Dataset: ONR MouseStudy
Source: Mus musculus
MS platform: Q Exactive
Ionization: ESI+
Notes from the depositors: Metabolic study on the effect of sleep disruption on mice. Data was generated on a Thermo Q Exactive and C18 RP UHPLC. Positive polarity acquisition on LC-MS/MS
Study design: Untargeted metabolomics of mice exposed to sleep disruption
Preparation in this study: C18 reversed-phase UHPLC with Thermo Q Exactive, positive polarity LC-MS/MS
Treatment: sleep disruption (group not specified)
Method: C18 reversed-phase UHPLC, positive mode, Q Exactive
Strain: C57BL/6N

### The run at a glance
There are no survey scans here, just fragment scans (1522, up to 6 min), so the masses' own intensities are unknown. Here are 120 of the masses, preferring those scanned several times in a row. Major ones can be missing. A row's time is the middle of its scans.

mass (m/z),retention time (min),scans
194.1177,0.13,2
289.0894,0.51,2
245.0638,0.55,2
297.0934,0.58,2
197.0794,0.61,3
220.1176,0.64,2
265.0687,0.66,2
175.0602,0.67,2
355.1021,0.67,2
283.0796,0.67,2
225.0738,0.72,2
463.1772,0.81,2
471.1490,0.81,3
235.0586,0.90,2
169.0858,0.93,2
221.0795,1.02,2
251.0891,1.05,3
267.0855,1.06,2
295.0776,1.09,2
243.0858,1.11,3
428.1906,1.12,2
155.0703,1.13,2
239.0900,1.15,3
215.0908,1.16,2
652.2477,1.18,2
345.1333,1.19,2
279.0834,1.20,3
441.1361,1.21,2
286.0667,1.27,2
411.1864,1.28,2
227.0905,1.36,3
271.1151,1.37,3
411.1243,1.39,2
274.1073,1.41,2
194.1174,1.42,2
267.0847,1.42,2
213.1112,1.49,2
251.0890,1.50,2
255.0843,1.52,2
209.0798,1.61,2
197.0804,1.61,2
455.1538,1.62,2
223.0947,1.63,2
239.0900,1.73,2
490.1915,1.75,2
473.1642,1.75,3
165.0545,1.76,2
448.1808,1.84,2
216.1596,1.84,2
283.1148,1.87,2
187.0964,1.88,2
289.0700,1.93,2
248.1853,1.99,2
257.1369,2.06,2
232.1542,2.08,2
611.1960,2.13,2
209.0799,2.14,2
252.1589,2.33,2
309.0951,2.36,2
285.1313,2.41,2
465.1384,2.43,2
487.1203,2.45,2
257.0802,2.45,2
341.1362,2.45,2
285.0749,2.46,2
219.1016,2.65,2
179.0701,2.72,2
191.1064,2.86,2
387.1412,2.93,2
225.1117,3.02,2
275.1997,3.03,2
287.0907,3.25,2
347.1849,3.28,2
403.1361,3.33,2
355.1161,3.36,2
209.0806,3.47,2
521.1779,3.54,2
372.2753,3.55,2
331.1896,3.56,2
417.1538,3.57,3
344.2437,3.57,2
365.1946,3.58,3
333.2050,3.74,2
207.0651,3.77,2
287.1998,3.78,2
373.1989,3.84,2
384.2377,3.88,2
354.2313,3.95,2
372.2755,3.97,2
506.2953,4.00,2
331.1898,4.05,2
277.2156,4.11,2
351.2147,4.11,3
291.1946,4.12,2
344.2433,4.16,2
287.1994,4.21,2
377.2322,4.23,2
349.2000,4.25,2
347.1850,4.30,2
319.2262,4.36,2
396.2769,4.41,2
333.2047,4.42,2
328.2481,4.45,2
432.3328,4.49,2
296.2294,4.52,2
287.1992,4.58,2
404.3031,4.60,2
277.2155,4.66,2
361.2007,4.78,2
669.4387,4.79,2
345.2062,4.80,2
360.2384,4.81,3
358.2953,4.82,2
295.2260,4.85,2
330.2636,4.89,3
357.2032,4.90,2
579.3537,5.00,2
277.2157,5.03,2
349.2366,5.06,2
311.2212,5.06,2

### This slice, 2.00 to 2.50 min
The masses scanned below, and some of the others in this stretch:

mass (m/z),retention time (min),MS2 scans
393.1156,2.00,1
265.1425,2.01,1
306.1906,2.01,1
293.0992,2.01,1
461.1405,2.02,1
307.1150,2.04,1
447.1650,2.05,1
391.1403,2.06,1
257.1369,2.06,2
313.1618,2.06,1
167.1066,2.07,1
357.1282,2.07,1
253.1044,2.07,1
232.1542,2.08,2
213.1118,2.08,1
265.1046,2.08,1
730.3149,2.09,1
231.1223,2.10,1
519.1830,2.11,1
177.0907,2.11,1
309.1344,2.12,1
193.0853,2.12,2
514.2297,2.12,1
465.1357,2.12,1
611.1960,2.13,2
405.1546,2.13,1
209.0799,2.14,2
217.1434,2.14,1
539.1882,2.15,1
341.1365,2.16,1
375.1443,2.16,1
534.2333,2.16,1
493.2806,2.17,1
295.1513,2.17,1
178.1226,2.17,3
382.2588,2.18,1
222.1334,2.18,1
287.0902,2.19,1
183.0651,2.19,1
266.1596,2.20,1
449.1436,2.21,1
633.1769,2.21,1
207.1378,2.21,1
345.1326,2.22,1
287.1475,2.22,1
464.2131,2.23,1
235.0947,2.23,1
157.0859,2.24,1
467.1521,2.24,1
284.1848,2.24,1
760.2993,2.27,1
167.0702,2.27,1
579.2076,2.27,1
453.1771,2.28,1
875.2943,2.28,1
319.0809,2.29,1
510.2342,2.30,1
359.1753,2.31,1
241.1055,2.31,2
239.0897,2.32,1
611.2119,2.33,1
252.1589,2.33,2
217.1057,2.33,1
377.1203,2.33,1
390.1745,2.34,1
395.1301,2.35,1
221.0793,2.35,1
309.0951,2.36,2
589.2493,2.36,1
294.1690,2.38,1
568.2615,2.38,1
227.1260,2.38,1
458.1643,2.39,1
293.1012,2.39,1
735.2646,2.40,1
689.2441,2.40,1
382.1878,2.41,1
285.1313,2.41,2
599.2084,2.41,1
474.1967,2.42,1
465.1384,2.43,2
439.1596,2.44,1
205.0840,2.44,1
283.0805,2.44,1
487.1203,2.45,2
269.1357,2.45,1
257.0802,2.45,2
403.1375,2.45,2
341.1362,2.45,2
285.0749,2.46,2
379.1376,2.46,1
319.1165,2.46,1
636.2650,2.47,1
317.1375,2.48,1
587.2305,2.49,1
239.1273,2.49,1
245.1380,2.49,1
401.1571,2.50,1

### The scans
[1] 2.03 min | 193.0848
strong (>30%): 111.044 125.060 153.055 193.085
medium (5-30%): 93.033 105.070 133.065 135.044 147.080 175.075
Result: Best ion formula, uncertain: C11H13O3+. A better scan would help confirm this. Estimated probability 0.79.
Annotated peaks:
- m/z 193.085 precursor
- m/z 175.075 C11H11O2+ (H2O lost)
- m/z 153.055 C8H9O3+ (C3H4 lost)
- m/z 147.080 C10H11O+ (CH2O2 lost)
- m/z 135.044 C8H7O2+ (C3H6O lost)
- m/z 133.065 C9H9O+ (C2H4O2 lost)
- m/z 125.060 C7H9O2+ (C4H4O lost)
- m/z 111.044 C6H7O2+ (C5H6O lost)
- m/z 105.070 C8H9+ (C3H4O3 lost)
- m/z 93.033 C6H5O+ (C5H8O2 lost)

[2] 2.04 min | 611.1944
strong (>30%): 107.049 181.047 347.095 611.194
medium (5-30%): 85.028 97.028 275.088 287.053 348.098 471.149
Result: C26H36NaO15+; most likely C26H36O15 as [M+Na]+. No structure assigned. Estimated probability 0.97.
Annotated peaks:
- m/z 611.194 precursor
- m/z 347.095 C12H20NaO10+
- m/z 275.088 C13H16NaO5+
- m/z 181.047 C7H10NaO4+
- m/z 107.049 C7H7O+
- m/z 97.028 C5H5O2+
- m/z 85.028 C4H5O2+

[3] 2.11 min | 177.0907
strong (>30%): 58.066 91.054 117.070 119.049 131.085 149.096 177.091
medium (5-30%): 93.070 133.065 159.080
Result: The ion is C11H13O2+. Estimated probability 1.00.
Annotated peaks:
- m/z 177.091 precursor
- m/z 159.080 C11H11O+ (H2O lost)
- m/z 149.096 C10H13O+ (CO lost)
- m/z 133.065 C9H9O+ (C2H4O lost)
- m/z 131.085 C10H11+ (CH2O2 lost)
- m/z 119.049 C8H7O+ (C3H6O lost)
- m/z 117.070 C9H9+ (C2H4O2 lost)
- m/z 93.070 C7H9+ (C4H4O2 lost)
- m/z 91.054 C7H7+ (C4H6O2 lost)

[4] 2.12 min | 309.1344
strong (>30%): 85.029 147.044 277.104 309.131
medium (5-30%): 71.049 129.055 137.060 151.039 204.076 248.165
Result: By mass alone: 85.029 C4H5O2+, 71.049 C4H7O+.

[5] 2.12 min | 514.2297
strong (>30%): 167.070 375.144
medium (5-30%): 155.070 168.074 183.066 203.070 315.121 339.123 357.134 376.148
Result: C24H36NO11+; most likely C24H32O11 as [M+NH4]+. No structure assigned. Estimated probability 0.99.
Annotated peaks:
- m/z 203.070 C12H11O3+
- m/z 183.066 C9H11O4+
- m/z 167.070 C9H11O3+
- m/z 155.070 C8H11O3+

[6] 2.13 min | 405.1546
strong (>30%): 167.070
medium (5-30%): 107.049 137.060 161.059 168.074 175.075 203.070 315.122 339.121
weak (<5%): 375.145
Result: The ion is C21H25O8+. Estimated probability 1.00.
Annotated peaks:
- m/z 375.145 C20H23O7+ (CH2O lost)
- m/z 339.121 C20H19O5+
- m/z 315.122 C18H19O5+ (C3H6O3 lost)
- m/z 203.070 C12H11O3+
- m/z 175.075 C11H11O2+
- m/z 167.070 C9H11O3+
- m/z 161.059 C10H9O2+
- m/z 137.060 C8H9O2+
- m/z 107.049 C7H7O+

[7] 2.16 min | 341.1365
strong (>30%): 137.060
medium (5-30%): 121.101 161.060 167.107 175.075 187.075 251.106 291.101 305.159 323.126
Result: The ion is C20H21O5+. Estimated probability 1.00.
Annotated peaks:
- m/z 323.126 C20H19O4+ (H2O lost)
- m/z 291.101 C19H15O3+
- m/z 251.106 C17H15O2+ (C3H6O3 lost)
- m/z 187.075 C12H11O2+ (C8H10O3 lost)
- m/z 175.075 C11H11O2+ (C9H10O3 lost)
- m/z 167.107 C10H15O2+ (C10H6O3 lost)
- m/z 161.060 C10H9O2+ (C10H12O3 lost)
- m/z 137.060 C8H9O2+
- m/z 121.101 C9H13+

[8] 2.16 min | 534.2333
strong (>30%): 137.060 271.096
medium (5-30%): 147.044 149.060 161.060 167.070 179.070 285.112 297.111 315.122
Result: C27H36NO10+; most likely C27H32O10 as [M+NH4]+. No structure assigned. Estimated probability 0.98. Likely class: Dibenzylbutane lignans.
Ranked candidates for C27H32O10 [M+NH4]+:
- COc1cc(C(O)C(CO)Oc2ccc(C(O)C(CO)c3ccc(O)c(OC)c3)cc2OC)ccc1O, p=44%
- COc1cc(C(O)C(CO)Oc2ccc(C(O)C(CO)Oc3ccccc3OC)cc2OC)ccc1O, p=6%
- something else, p=50%
Annotated peaks:
- m/z 315.122 C18H19O5+
- m/z 297.111 C18H17O4+
- m/z 285.112 C17H17O4+
- m/z 271.096 C16H15O4+
- m/z 179.070 C10H11O3+
- m/z 167.070 C9H11O3+
- m/z 161.060 C10H9O2+
- m/z 149.060 C9H9O2+
- m/z 147.044 C9H7O2+
- m/z 137.060 C8H9O2+

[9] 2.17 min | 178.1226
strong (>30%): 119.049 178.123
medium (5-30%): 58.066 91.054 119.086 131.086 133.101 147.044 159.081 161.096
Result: The ion is C11H16NO+. Estimated probability 1.00.
Ranked candidates for C11H16NO [M]+:
- (2-formylphenyl)methyl-trimethylazanium, C[N+](C)(C)Cc1ccccc1C=O, p=16%
- trimethyl(phenacyl)azanium, C[N+](C)(C)CC(=O)c1ccccc1, p=9%
- (3-formylphenyl)methyl-trimethylazanium, C[N+](C)(C)Cc1cccc(C=O)c1, p=6%
- something else, p=69%
Annotated peaks:
- m/z 178.123 precursor
- m/z 161.096 C11H13O+ (NH3 lost)
- m/z 133.101 C10H13+ (CH3NO lost)
- m/z 131.086 C10H11+ (CH5NO lost)
- m/z 119.086 C9H11+ (C2H5NO lost)
- m/z 119.049 C8H7O+ (C3H9N lost)
- m/z 91.054 C7H7+ (C4H9NO lost)
- m/z 58.066 C3H8N+ (C8H8O lost)

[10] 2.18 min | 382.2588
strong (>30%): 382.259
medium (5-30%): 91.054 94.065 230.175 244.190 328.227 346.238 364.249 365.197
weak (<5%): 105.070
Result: C21H36NO5+; most likely C21H35NO5 as [M+H]+. No structure assigned. Estimated probability 0.93.
Annotated peaks:
- m/z 382.259 precursor
- m/z 364.249 C21H34NO4+ (H2O lost)
- m/z 346.238 C21H32NO3+ (2 H2O lost)
- m/z 328.227 C21H30NO2+ (3 H2O lost)
- m/z 244.190 C13H26NO3+ (C8H10O2 lost)
- m/z 230.175 C12H24NO3+ (C9H12O2 lost)
- m/z 105.070 C8H9+
- m/z 94.065 C6H8N+
- m/z 91.054 C7H7+

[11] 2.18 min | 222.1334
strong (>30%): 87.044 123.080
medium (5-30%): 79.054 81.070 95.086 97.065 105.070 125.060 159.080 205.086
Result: Best ion formula, uncertain: C9H20NO5+. Estimated probability 0.59.
Annotated peaks:
- m/z 125.060 C7H9O2+
- m/z 123.080 C8H11O+
- m/z 105.070 C8H9+
- m/z 97.065 C6H9O+
- m/z 95.086 C7H11+
- m/z 87.044 C4H7O2+ (C5H13NO3 lost)
- m/z 81.070 C6H9+
- m/z 79.054 C6H7+

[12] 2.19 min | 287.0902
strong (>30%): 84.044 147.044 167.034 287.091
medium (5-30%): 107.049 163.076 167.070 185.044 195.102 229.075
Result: The ion is C16H15O5+. Estimated probability 1.00. Likely class: Flavonoids. Possibly formed in the source.
Annotated peaks:
- m/z 287.091 precursor
- m/z 185.044 C8H9O5+ (C8H6 lost)
- m/z 167.070 C9H11O3+ (C7H4O2 lost)
- m/z 167.034 C8H7O4+ (C8H8O lost)
- m/z 163.076 C10H11O2+ (C6H4O3 lost)
- m/z 147.044 C9H7O2+ (C7H8O3 lost)
- m/z 107.049 C7H7O+ (C9H8O4 lost)

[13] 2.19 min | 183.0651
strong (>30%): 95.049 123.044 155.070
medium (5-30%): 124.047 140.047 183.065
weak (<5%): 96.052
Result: Neutral formula C9H10O4 ([M+H]+); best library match Syringaldehyde, SMILES COc1cc(C=O)cc(OC)c1O. (Benzenoids > Phenols).
Annotated peaks:
- m/z 183.065 precursor
- m/z 155.070 C8H11O3+ (CO lost)
- m/z 140.047 C7H8O3+•
- m/z 123.044 C7H7O2+ (C2H4O2 lost)
- m/z 95.049 C6H7O+ (C3H4O3 lost)

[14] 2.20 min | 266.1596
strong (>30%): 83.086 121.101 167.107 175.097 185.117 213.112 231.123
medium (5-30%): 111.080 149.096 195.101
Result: A weak lead: MG 8:1;O2, C11H20O6, [M+NH4]+. Estimated probability 0.78.
Annotated peaks:
- m/z 231.123 C11H19O5+ (H2O + NH3 lost)
- m/z 213.112 C11H17O4+ (2 H2O + NH3 lost)
- m/z 195.101 C11H15O3+
- m/z 185.117 C10H17O3+
- m/z 175.097 C8H15O4+ (C3H9NO2 lost)
- m/z 167.107 C10H15O2+
- m/z 149.096 C10H13O+
- m/z 121.101 C9H13+
- m/z 111.080 C7H11O+
- m/z 83.086 C6H11+ (C5H13NO6 lost)

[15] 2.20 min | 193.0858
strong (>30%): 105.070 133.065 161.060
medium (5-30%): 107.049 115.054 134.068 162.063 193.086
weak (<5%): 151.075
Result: The ion is C11H13O3+. Estimated probability 1.00. Likely class: Phenols.
Annotated peaks:
- m/z 193.086 precursor
- m/z 161.060 C10H9O2+ (CH4O lost)
- m/z 151.075 C9H11O2+ (C2H2O lost)
- m/z 133.065 C9H9O+ (C2H4O2 lost)
- m/z 115.054 C9H7+ (C2H6O3 lost)
- m/z 107.049 C7H7O+ (C4H6O2 lost)
- m/z 105.070 C8H9+ (C3H4O3 lost)

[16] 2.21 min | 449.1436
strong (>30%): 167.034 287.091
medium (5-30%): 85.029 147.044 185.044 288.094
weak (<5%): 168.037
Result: C22H25O10+; most likely C22H24O10 as [M+H]+. No structure assigned. Estimated probability 0.99. Likely class: Flavonoids.
Ranked candidates for C22H24O10 [M+H]+:
- Sakuranin, COc1cc2c(c(OC3OC(CO)C(O)C(O)C3O)c1)C(=O)CC(c1ccc(O)cc1)O2, p=35%
- COc1cc(O)c2c(c1)OC(c1ccc(OC3OC(CO)C(O)C(O)C3O)cc1)CC2=O, p=12%
- something else, p=53%
Annotated peaks:
- m/z 287.091 C16H15O5+ (C6H10O5 lost)
- m/z 185.044 C8H9O5+
- m/z 167.034 C8H7O4+
- m/z 147.044 C9H7O2+
- m/z 85.029 C4H5O2+

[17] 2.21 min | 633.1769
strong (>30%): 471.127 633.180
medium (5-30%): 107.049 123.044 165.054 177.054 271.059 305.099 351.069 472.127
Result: Comes out with scan 2, and together they fit one molecule, C26H36O15, as [M+Na]+ there and [M+2Na-H]+ here. Without that clue: Best ion formula, uncertain: C28H34NaO15+. Estimated probability 0.87.
Annotated peaks:
- m/z 633.180 precursor
- m/z 471.127 C22H24NaO10+ (C6H10O5 lost)
- m/z 351.069 C14H16NaO9+
- m/z 305.099 C14H18NaO6+
- m/z 177.054 C10H9O3+
- m/z 165.054 C9H9O3+
- m/z 123.044 C7H7O2+
- m/z 107.049 C7H7O+

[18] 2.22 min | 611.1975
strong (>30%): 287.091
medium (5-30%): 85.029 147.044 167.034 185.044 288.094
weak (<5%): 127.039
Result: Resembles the [M+H]+ spectrum of a known compound (COc1cc(O)c2c(=O)c(OC3OC(CO)C(O)C(O)C3OC3OC(CO)C(O)C(O)C3O)c(-c3ccc(O)cc3)oc2c1, m/z 625.1763); the precursor differs by +H2 -O. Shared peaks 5, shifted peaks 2. Likely C28H34O15, observed as [M+H]+. Suggests a carbonyl reduced to CH2. The link is tentative.
Annotated peaks:
- m/z 287.091 C16H15O5+
- m/z 127.039 C6H7O3+
- m/z 85.029 C4H5O2+

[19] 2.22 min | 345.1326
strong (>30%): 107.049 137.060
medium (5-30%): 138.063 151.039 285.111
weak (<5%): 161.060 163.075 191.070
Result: C19H21O6+; most likely C19H20O6 as [M+H]+. No structure assigned. Estimated probability 0.94.
Annotated peaks:
- m/z 285.111 C17H17O4+ (C2H4O2 lost)
- m/z 191.070 C11H11O3+ (C8H10O3 lost)
- m/z 163.075 C10H11O2+ (C9H10O4 lost)
- m/z 161.060 C10H9O2+ (C9H12O4 lost)
- m/z 151.039 C8H7O3+ (C11H14O3 lost)
- m/z 137.060 C8H9O2+
- m/z 107.049 C7H7O+

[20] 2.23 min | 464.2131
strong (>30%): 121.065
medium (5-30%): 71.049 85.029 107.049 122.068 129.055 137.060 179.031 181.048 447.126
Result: C20H34NO11+; most likely C20H30O11 as [M+NH4]+. No structure assigned. Estimated probability 0.94.
Ranked candidates for C20H30O11 [M+NH4]+:
- COc1ccccc1COC1OC(COC2OC(C)C(O)C(O)C2O)C(O)C(O)C1O (in silico), p=7%
- CC1OC(OCC2OC(Oc3ccc(CCO)cc3)C(O)C(O)C2O)C(O)C(O)C1O, p=6%
- something else, p=87%
Annotated peaks:
- m/z 137.060 C8H9O2+
- m/z 129.055 C6H9O3+
- m/z 121.065 C8H9O+
- m/z 107.049 C7H7O+
- m/z 85.029 C4H5O2+
- m/z 71.049 C4H7O+

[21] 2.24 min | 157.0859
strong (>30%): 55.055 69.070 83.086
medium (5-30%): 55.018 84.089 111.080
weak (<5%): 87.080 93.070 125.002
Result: The ion is C8H13O3+. Estimated probability 1.00.
Annotated peaks:
- m/z 111.080 C7H11O+ (CH2O2 lost)
- m/z 93.070 C7H9+ (CH2O2 + H2O lost)
- m/z 87.080 C5H11O+ (C3H2O2 lost)
- m/z 83.086 C6H11+ (C2H2O3 lost)
- m/z 69.070 C5H9+ (C3H4O3 lost)
- m/z 55.055 C4H7+ (C4H6O3 lost)
- m/z 55.018 C3H3O+ (C5H10O2 lost)

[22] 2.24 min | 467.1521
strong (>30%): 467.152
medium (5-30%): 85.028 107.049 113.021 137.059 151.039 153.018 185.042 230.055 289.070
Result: Best ion formula, uncertain: C20H28NaO11+. Estimated probability 0.86.
Annotated peaks:
- m/z 467.152 precursor
- m/z 230.055 C11H11NaO4+•
- m/z 185.042 C6H10NaO5+
- m/z 153.018 C7H5O4+
- m/z 151.039 C8H7O3+
- m/z 137.059 C8H9O2+
- m/z 113.021 C3H6NaO3+
- m/z 107.049 C7H7O+
- m/z 85.028 C4H5O2+

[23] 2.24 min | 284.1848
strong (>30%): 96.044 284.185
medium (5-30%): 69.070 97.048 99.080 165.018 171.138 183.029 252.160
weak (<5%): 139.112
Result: Best ion formula, uncertain: C15H26NO4+. Estimated probability 0.78.
Annotated peaks:
- m/z 284.185 precursor
- m/z 252.160 C14H22NO3+ (CH4O lost)
- m/z 171.138 C10H19O2+ (C5H7NO2 lost)
- m/z 139.112 C9H15O+ (C6H11NO3 lost)
- m/z 99.080 C6H11O+ (C9H15NO3 lost)
- m/z 96.044 C5H6NO+ (C10H20O3 lost)
- m/z 69.070 C5H9+

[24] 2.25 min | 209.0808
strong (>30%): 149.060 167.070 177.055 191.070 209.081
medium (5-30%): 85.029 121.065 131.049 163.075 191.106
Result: The ion is C11H13O4+. Estimated probability 1.00.
Annotated peaks:
- m/z 209.081 precursor
- m/z 191.070 C11H11O3+ (H2O lost)
- m/z 177.055 C10H9O3+ (CH4O lost)
- m/z 167.070 C9H11O3+ (C2H2O lost)
- m/z 163.075 C10H11O2+ (CH2O2 lost)
- m/z 149.060 C9H9O2+ (C2H4O2 lost)
- m/z 131.049 C9H7O+ (C2H6O3 lost)
- m/z 121.065 C8H9O+ (C3H4O3 lost)
- m/z 85.029 C4H5O2+ (C7H8O2 lost)

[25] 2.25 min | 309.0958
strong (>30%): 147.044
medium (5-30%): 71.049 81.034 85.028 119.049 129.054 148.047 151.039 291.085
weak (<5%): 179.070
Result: The ion is C15H17O7+. Estimated probability 1.00. Likely class: Cinnamic acids and derivatives.
Annotated peaks:
- m/z 291.085 C15H15O6+ (H2O lost)
- m/z 179.070 C10H11O3+ (C5H6O4 lost)
- m/z 151.039 C8H7O3+ (C7H10O4 lost)
- m/z 147.044 C9H7O2+ (C6H10O5 lost)
- m/z 129.054 C6H9O3+ (C9H8O4 lost)
- m/z 119.049 C8H7O+ (C7H10O6 lost)
- m/z 85.028 C4H5O2+
- m/z 81.034 C5H5O+
- m/z 71.049 C4H7O+

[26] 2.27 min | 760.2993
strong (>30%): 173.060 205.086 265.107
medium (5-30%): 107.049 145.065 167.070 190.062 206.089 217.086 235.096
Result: [M+NH4]+, C34H46O18, COc1cc(C2OCC3C(c4cc(OC)c(OC5OC(CO)C(O)C(O)C5O)c(OC)c4)OCC23)cc(OC)c1OC1OC(CO)C(O)C(O)C1O, Eleutheroside E [level 2] Regioisomers cannot be ruled out by MS2. Compound class: Lignans, neolignans and related compounds > Lignan glycosides.
Annotated peaks:
- m/z 265.107 C14H17O5+
- m/z 235.096 C13H15O4+
- m/z 217.086 C13H13O3+
- m/z 205.086 C12H13O3+
- m/z 190.062 C11H10O3+•
- m/z 173.060 C11H9O2+
- m/z 167.070 C9H11O3+
- m/z 145.065 C10H9O+
- m/z 107.049 C7H7O+

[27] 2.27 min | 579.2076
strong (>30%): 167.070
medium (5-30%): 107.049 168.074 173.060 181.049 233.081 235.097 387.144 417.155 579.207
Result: The ion is C28H35O13+. Estimated probability 1.00. Likely class: Lignan glycosides.
Ranked candidates for C28H36O14 [M+H-H2O]+:
- COc1cc(C2OCC3(OC4OC(CO)C(O)C(O)C4O)C(c4cc(OC)c(O)c(OC)c4)OCC23)cc(OC)c1O, p=15%
- something else, p=85%
Annotated peaks:
- m/z 579.207 precursor
- m/z 417.155 C22H25O8+ (C6H10O5 lost)
- m/z 387.144 C21H23O7+ (C7H12O6 lost)
- m/z 235.097 C13H15O4+
- m/z 233.081 C13H13O4+
- m/z 181.049 C9H9O4+
- m/z 173.060 C11H9O2+
- m/z 167.070 C9H11O3+
- m/z 107.049 C7H7O+

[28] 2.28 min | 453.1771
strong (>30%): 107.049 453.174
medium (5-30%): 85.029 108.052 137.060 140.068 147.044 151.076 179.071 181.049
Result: By mass alone: 85.029 C4H5O2+. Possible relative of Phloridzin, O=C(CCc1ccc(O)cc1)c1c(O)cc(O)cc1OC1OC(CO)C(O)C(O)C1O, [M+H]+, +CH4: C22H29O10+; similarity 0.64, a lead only.

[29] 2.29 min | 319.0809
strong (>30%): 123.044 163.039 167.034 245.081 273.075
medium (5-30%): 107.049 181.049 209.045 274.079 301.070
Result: [M+H]+ of C16H14O7: COc1cc(O)c2c(c1)OC(c1ccc(O)c(O)c1)C(O)C2=O, or an isomer much like it. Estimated probability 0.91. Likely class: Flavonoids.
Ranked candidates for C16H14O7 [M+H]+:
- COc1cc(O)c2c(c1)OC(c1ccc(O)c(O)c1)C(O)C2=O, p=28%
- Cc1c(O)cc2c(c1O)C(=O)C(O)C(c1ccc(O)c(O)c1)O2, p=11%
- Cc1c(O)cc(O)c2c1OC(c1ccc(O)c(O)c1)C(O)C2=O, p=5%
- something else, p=56%
Annotated peaks:
- m/z 301.070 C16H13O6+ (H2O lost)
- m/z 273.075 C15H13O5+ (CH2O2 lost)
- m/z 245.081 C14H13O4+ (C2H2O3 lost)
- m/z 209.045 C10H9O5+ (C6H6O2 lost)
- m/z 181.049 C9H9O4+ (C7H6O3 lost)
- m/z 167.034 C8H7O4+ (C8H8O3 lost)
- m/z 163.039 C9H7O3+ (C7H8O4 lost)
- m/z 123.044 C7H7O2+ (C9H8O5 lost)
- m/z 107.049 C7H7O+

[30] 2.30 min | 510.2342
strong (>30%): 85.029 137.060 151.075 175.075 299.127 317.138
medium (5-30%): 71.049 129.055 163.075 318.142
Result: Level 2: Massonianoside B | C25H32O10 | [M+NH4]+ | OCCCc1cc(O)c2c(c1)C(CO)C(c1ccc(OC3OC(C)C(O)C(O)C3O)c(OC)c1)O2 Regioisomers cannot be ruled out by MS2. (Phenylpropanoids and polyketides > 2-arylbenzofuran flavonoids).
Annotated peaks:
- m/z 317.138 C18H21O5+ (C7H15NO5 lost)
- m/z 299.127 C18H19O4+
- m/z 175.075 C11H11O2+
- m/z 163.075 C10H11O2+
- m/z 151.075 C9H11O2+
- m/z 137.060 C8H9O2+
- m/z 129.055 C6H9O3+
- m/z 85.029 C4H5O2+
- m/z 71.049 C4H7O+

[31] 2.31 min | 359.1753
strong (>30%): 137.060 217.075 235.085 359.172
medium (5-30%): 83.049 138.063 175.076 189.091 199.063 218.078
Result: Reads as metal adduct ion. Estimated probability 0.52.

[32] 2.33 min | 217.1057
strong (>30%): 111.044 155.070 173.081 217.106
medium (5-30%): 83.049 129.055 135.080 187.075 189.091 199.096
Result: Best ion formula, uncertain: C9H14N4NaO+.

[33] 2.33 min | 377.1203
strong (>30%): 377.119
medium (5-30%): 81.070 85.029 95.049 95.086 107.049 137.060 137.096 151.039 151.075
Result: Best ion formula, uncertain: C17H22NaO8+. Another ion of the same compound would help confirm this. Estimated probability 0.80.
Annotated peaks:
- m/z 377.119 precursor
- m/z 151.075 C9H11O2+
- m/z 151.039 C8H7O3+
- m/z 137.096 C9H13O+
- m/z 137.060 C8H9O2+
- m/z 107.049 C7H7O+
- m/z 95.086 C7H11+
- m/z 95.049 C6H7O+
- m/z 85.029 C4H5O2+
- m/z 81.070 C6H9+

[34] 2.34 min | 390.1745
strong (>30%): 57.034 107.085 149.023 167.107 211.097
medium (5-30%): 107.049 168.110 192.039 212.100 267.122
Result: Best ion formula, uncertain: C17H28NO9+. Another ion of the same compound would help confirm this. Estimated probability 0.81.
Annotated peaks:
- m/z 267.122 C14H19O5+ (C3H9NO4 lost)
- m/z 211.097 C11H15O4+ (C6H13NO5 lost)
- m/z 167.107 C10H15O2+
- m/z 149.023 C8H5O3+
- m/z 107.085 C8H11+
- m/z 107.049 C7H7O+
- m/z 57.034 C3H5O+

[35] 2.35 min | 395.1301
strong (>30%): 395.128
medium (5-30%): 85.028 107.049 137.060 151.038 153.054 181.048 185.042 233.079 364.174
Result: Neutral losses: C6H10O5 to 233.079. By mass alone: 85.028 C4H5O2+. Candidate ion formulas, none certain: C17H24NaO9+, score 0.24.

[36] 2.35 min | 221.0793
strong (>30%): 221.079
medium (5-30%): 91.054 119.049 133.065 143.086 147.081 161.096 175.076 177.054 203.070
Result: By mass alone: 143.086 C11H11+, 91.054 C7H7+.

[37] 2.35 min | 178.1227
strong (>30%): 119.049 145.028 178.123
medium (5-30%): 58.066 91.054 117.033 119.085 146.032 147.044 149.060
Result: The ion is C11H16NO+. Estimated probability 1.00.
Ranked candidates for C11H16NO [M]+:
- (2-formylphenyl)methyl-trimethylazanium, C[N+](C)(C)Cc1ccccc1C=O, p=16%
- trimethyl(phenacyl)azanium, C[N+](C)(C)CC(=O)c1ccccc1, p=9%
- (3-formylphenyl)methyl-trimethylazanium, C[N+](C)(C)Cc1cccc(C=O)c1, p=6%
- something else, p=69%
Annotated peaks:
- m/z 178.123 precursor
- m/z 119.085 C9H11+ (C2H5NO lost)
- m/z 119.049 C8H7O+ (C3H9N lost)
- m/z 91.054 C7H7+ (C4H9NO lost)
- m/z 58.066 C3H8N+ (C8H8O lost)

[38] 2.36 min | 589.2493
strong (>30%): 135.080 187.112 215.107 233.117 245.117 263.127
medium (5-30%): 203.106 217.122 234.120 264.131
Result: The ion is C27H41O14+. Estimated probability 1.00. Likely class: Prenol lipids.
Annotated peaks:
- m/z 263.127 C15H19O4+
- m/z 245.117 C15H17O3+
- m/z 233.117 C14H17O3+
- m/z 217.122 C14H17O2+
- m/z 215.107 C14H15O2+
- m/z 203.106 C13H15O2+
- m/z 187.112 C13H15O+
- m/z 135.080 C9H11O+

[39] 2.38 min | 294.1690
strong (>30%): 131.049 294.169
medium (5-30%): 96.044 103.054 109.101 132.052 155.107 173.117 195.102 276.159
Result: The ion is C16H24NO4+. Estimated probability 0.99.
Annotated peaks:
- m/z 294.169 precursor
- m/z 276.159 C16H22NO3+ (H2O lost)
- m/z 195.102 C11H15O3+ (C5H9NO lost)
- m/z 173.117 C9H17O3+ (C7H7NO lost)
- m/z 155.107 C9H15O2+ (C7H9NO2 lost)
- m/z 131.049 C9H7O+ (C7H17NO3 lost)
- m/z 109.101 C8H13+ (C8H11NO4 lost)
- m/z 103.054 C8H7+ (C8H17NO4 lost)
- m/z 96.044 C5H6NO+ (C11H18O3 lost)

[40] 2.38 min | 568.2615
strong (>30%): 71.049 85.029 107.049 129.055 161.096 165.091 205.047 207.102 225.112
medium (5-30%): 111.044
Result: C24H42NO14+; most likely C24H38O14 as [M+NH4]+. No structure assigned. Estimated probability 0.98.
Annotated peaks:
- m/z 225.112 C12H17O4+
- m/z 207.102 C12H15O3+
- m/z 165.091 C10H13O2+
- m/z 161.096 C11H13O+
- m/z 129.055 C6H9O3+
- m/z 111.044 C6H7O2+
- m/z 107.049 C7H7O+
- m/z 85.029 C4H5O2+
- m/z 71.049 C4H7O+

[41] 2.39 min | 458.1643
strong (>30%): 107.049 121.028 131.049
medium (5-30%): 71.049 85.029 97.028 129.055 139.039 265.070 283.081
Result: C20H28NO11+; most likely C20H24O11 as [M+NH4]+. No structure assigned. Estimated probability 0.96.
Annotated peaks:
- m/z 283.081 C13H15O7+ (C7H13NO4 lost)
- m/z 265.070 C13H13O6+ (C7H15NO5 lost)
- m/z 139.039 C7H7O3+
- m/z 131.049 C9H7O+
- m/z 129.055 C6H9O3+
- m/z 121.028 C7H5O2+
- m/z 107.049 C7H7O+
- m/z 97.028 C5H5O2+
- m/z 85.029 C4H5O2+
- m/z 71.049 C4H7O+

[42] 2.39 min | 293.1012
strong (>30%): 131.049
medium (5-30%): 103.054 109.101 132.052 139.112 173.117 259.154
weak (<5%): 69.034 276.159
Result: The ion is C15H17O6+. Estimated probability 1.00. Likely class: Cinnamic acids and derivatives.
Ranked candidates for C15H18O7 [M+H-H2O]+:
- 1-O-trans-cinnamoyl-beta-D-glucopyranose, O=C(C=Cc1ccccc1)OC1OC(CO)C(O)C(O)C1O, p=7%
- t-Cinnamoyl glucose, O=C(C=Cc1ccccc1)OCC1OC(O)C(O)C(O)C1O, p=7%
- something else, p=86%
Annotated peaks:
- m/z 131.049 C9H7O+ (C6H10O5 lost)
- m/z 109.101 C8H13+ (C7H4O6 lost)
- m/z 103.054 C8H7+ (C7H10O6 lost)
- m/z 69.034 C4H5O+

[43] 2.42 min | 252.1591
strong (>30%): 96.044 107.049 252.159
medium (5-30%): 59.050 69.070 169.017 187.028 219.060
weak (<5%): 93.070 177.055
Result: The ion is C14H22NO3+. Estimated probability 0.97.
Annotated peaks:
- m/z 252.159 precursor
- m/z 107.049 C7H7O+ (C7H15NO2 lost)
- m/z 96.044 C5H6NO+ (C9H16O2 lost)
- m/z 93.070 C7H9+ (C7H13NO3 lost)
- m/z 69.070 C5H9+ (C9H13NO3 lost)
- m/z 59.050 C3H7O+ (C11H15NO2 lost)

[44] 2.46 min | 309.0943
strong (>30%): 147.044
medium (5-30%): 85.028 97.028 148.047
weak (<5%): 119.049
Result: The ion is C15H17O7+. Estimated probability 1.00.
Annotated peaks:
- m/z 147.044 C9H7O2+ (C6H10O5 lost)
- m/z 119.049 C8H7O+ (C7H10O6 lost)
- m/z 97.028 C5H5O2+
- m/z 85.028 C4H5O2+

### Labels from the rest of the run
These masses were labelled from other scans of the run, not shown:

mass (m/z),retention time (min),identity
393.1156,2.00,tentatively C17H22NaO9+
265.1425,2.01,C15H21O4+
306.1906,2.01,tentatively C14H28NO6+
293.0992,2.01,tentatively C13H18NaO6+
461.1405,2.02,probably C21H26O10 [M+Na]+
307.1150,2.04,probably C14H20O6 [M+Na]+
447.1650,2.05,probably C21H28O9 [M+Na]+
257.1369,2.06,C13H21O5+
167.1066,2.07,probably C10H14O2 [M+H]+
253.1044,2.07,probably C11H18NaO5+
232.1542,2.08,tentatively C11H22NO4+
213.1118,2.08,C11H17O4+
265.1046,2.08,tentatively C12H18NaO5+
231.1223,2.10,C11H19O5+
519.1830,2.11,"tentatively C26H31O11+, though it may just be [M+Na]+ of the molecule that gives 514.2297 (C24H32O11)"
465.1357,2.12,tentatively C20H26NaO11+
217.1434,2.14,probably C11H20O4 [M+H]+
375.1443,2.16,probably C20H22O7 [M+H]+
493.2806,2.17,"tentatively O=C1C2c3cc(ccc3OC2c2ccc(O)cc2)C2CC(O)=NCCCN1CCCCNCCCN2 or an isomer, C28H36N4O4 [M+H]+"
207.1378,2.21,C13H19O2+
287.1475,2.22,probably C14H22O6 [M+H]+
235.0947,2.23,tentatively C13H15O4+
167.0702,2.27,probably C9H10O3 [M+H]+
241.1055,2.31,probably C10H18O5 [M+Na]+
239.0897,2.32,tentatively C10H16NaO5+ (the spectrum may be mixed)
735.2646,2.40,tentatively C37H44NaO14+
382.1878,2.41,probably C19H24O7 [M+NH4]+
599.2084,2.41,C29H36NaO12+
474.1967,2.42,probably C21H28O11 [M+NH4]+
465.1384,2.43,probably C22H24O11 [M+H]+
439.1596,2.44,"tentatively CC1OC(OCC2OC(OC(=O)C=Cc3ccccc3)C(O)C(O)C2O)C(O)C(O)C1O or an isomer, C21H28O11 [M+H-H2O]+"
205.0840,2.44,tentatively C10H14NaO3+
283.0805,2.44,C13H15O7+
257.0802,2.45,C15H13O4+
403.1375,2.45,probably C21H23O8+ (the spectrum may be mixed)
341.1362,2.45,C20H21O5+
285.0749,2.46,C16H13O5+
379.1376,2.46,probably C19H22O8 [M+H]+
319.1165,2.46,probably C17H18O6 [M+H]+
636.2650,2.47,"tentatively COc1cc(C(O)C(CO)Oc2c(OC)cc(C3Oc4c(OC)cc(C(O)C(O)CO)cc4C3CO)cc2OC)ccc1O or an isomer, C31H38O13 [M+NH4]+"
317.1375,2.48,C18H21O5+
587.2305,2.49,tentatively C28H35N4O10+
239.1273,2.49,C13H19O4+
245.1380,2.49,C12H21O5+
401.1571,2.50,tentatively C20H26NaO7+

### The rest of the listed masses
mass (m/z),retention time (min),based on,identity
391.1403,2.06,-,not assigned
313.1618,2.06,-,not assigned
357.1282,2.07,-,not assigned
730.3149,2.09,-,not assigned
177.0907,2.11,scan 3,C11H13O2+
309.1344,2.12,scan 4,not assigned
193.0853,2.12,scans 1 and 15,tentatively C11H13O3+
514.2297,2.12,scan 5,probably C24H32O11 [M+NH4]+
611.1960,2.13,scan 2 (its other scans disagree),probably C26H36O15 [M+Na]+
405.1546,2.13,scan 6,C21H25O8+
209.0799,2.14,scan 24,C11H13O4+
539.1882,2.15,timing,probably [M+Na]+ of the molecule that gives 534.2333 (C27H32O10)
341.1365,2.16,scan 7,C20H21O5+
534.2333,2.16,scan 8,probably C27H32O10 [M+NH4]+
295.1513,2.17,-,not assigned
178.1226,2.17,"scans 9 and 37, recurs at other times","C11H16NO+ (perhaps background, or a peak's tail)"
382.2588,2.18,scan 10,probably C21H35NO5 [M+H]+
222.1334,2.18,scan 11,tentatively C9H20NO5+
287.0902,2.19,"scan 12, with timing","C16H15O5+, though it may just be [M+K]+ of the molecule that gives 266.1596 (tentatively MG 8:1;O2)"
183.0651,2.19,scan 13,"putatively Syringaldehyde, C9H10O4 [M+H]+"
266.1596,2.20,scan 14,"tentatively MG 8:1;O2, C11H20O6 [M+NH4]+"
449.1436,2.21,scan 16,probably C22H24O10 [M+H]+
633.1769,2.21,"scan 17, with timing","tentatively C28H34NaO15+, though it may just be [M+2Na-H]+ of the molecule that gives 611.1960 (C26H36O15)"
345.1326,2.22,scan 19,probably C19H20O6 [M+H]+
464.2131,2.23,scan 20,probably C20H30O11 [M+NH4]+
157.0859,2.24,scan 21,C8H13O3+
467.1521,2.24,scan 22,tentatively C20H28NaO11+
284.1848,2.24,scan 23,tentatively C15H26NO4+
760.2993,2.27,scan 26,"putatively Eleutheroside E or an isomer, C34H46O18 [M+NH4]+"
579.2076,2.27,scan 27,C28H35O13+
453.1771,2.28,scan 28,not assigned
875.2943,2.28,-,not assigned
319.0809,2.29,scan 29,"COc1cc(O)c2c(c1)OC(c1ccc(O)c(O)c1)C(O)C2=O or an isomer, C16H14O7 [M+H]+"
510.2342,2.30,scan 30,"putatively Massonianoside B or an isomer, C25H32O10 [M+NH4]+"
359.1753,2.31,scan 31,probably a metal adduct ion
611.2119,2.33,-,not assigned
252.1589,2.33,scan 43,C14H22NO3+
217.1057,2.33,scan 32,tentatively C9H14N4NaO+
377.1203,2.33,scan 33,tentatively C17H22NaO8+
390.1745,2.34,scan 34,tentatively C17H28NO9+
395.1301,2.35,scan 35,not assigned
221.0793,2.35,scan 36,not assigned
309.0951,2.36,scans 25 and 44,C15H17O7+
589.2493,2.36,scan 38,C27H41O14+
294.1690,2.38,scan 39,C16H24NO4+
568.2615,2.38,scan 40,probably C24H38O14 [M+NH4]+
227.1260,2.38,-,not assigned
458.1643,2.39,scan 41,probably C20H24O11 [M+NH4]+
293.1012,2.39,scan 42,C15H17O6+
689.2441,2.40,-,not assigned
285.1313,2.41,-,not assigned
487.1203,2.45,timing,probably [M+Na]+ of the molecule that gives 465.1384 (C22H24O11)
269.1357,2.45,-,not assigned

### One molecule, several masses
- At 2.16 min, 2 masses probably come from one molecule, C27H32O10: 534.2333 [M+NH4]+ and 539.1882 [M+Na]+.
- At 2.43 min, 2 masses probably come from one molecule, C22H24O11: 465.1384 [M+H]+ and 487.1203 [M+Na]+.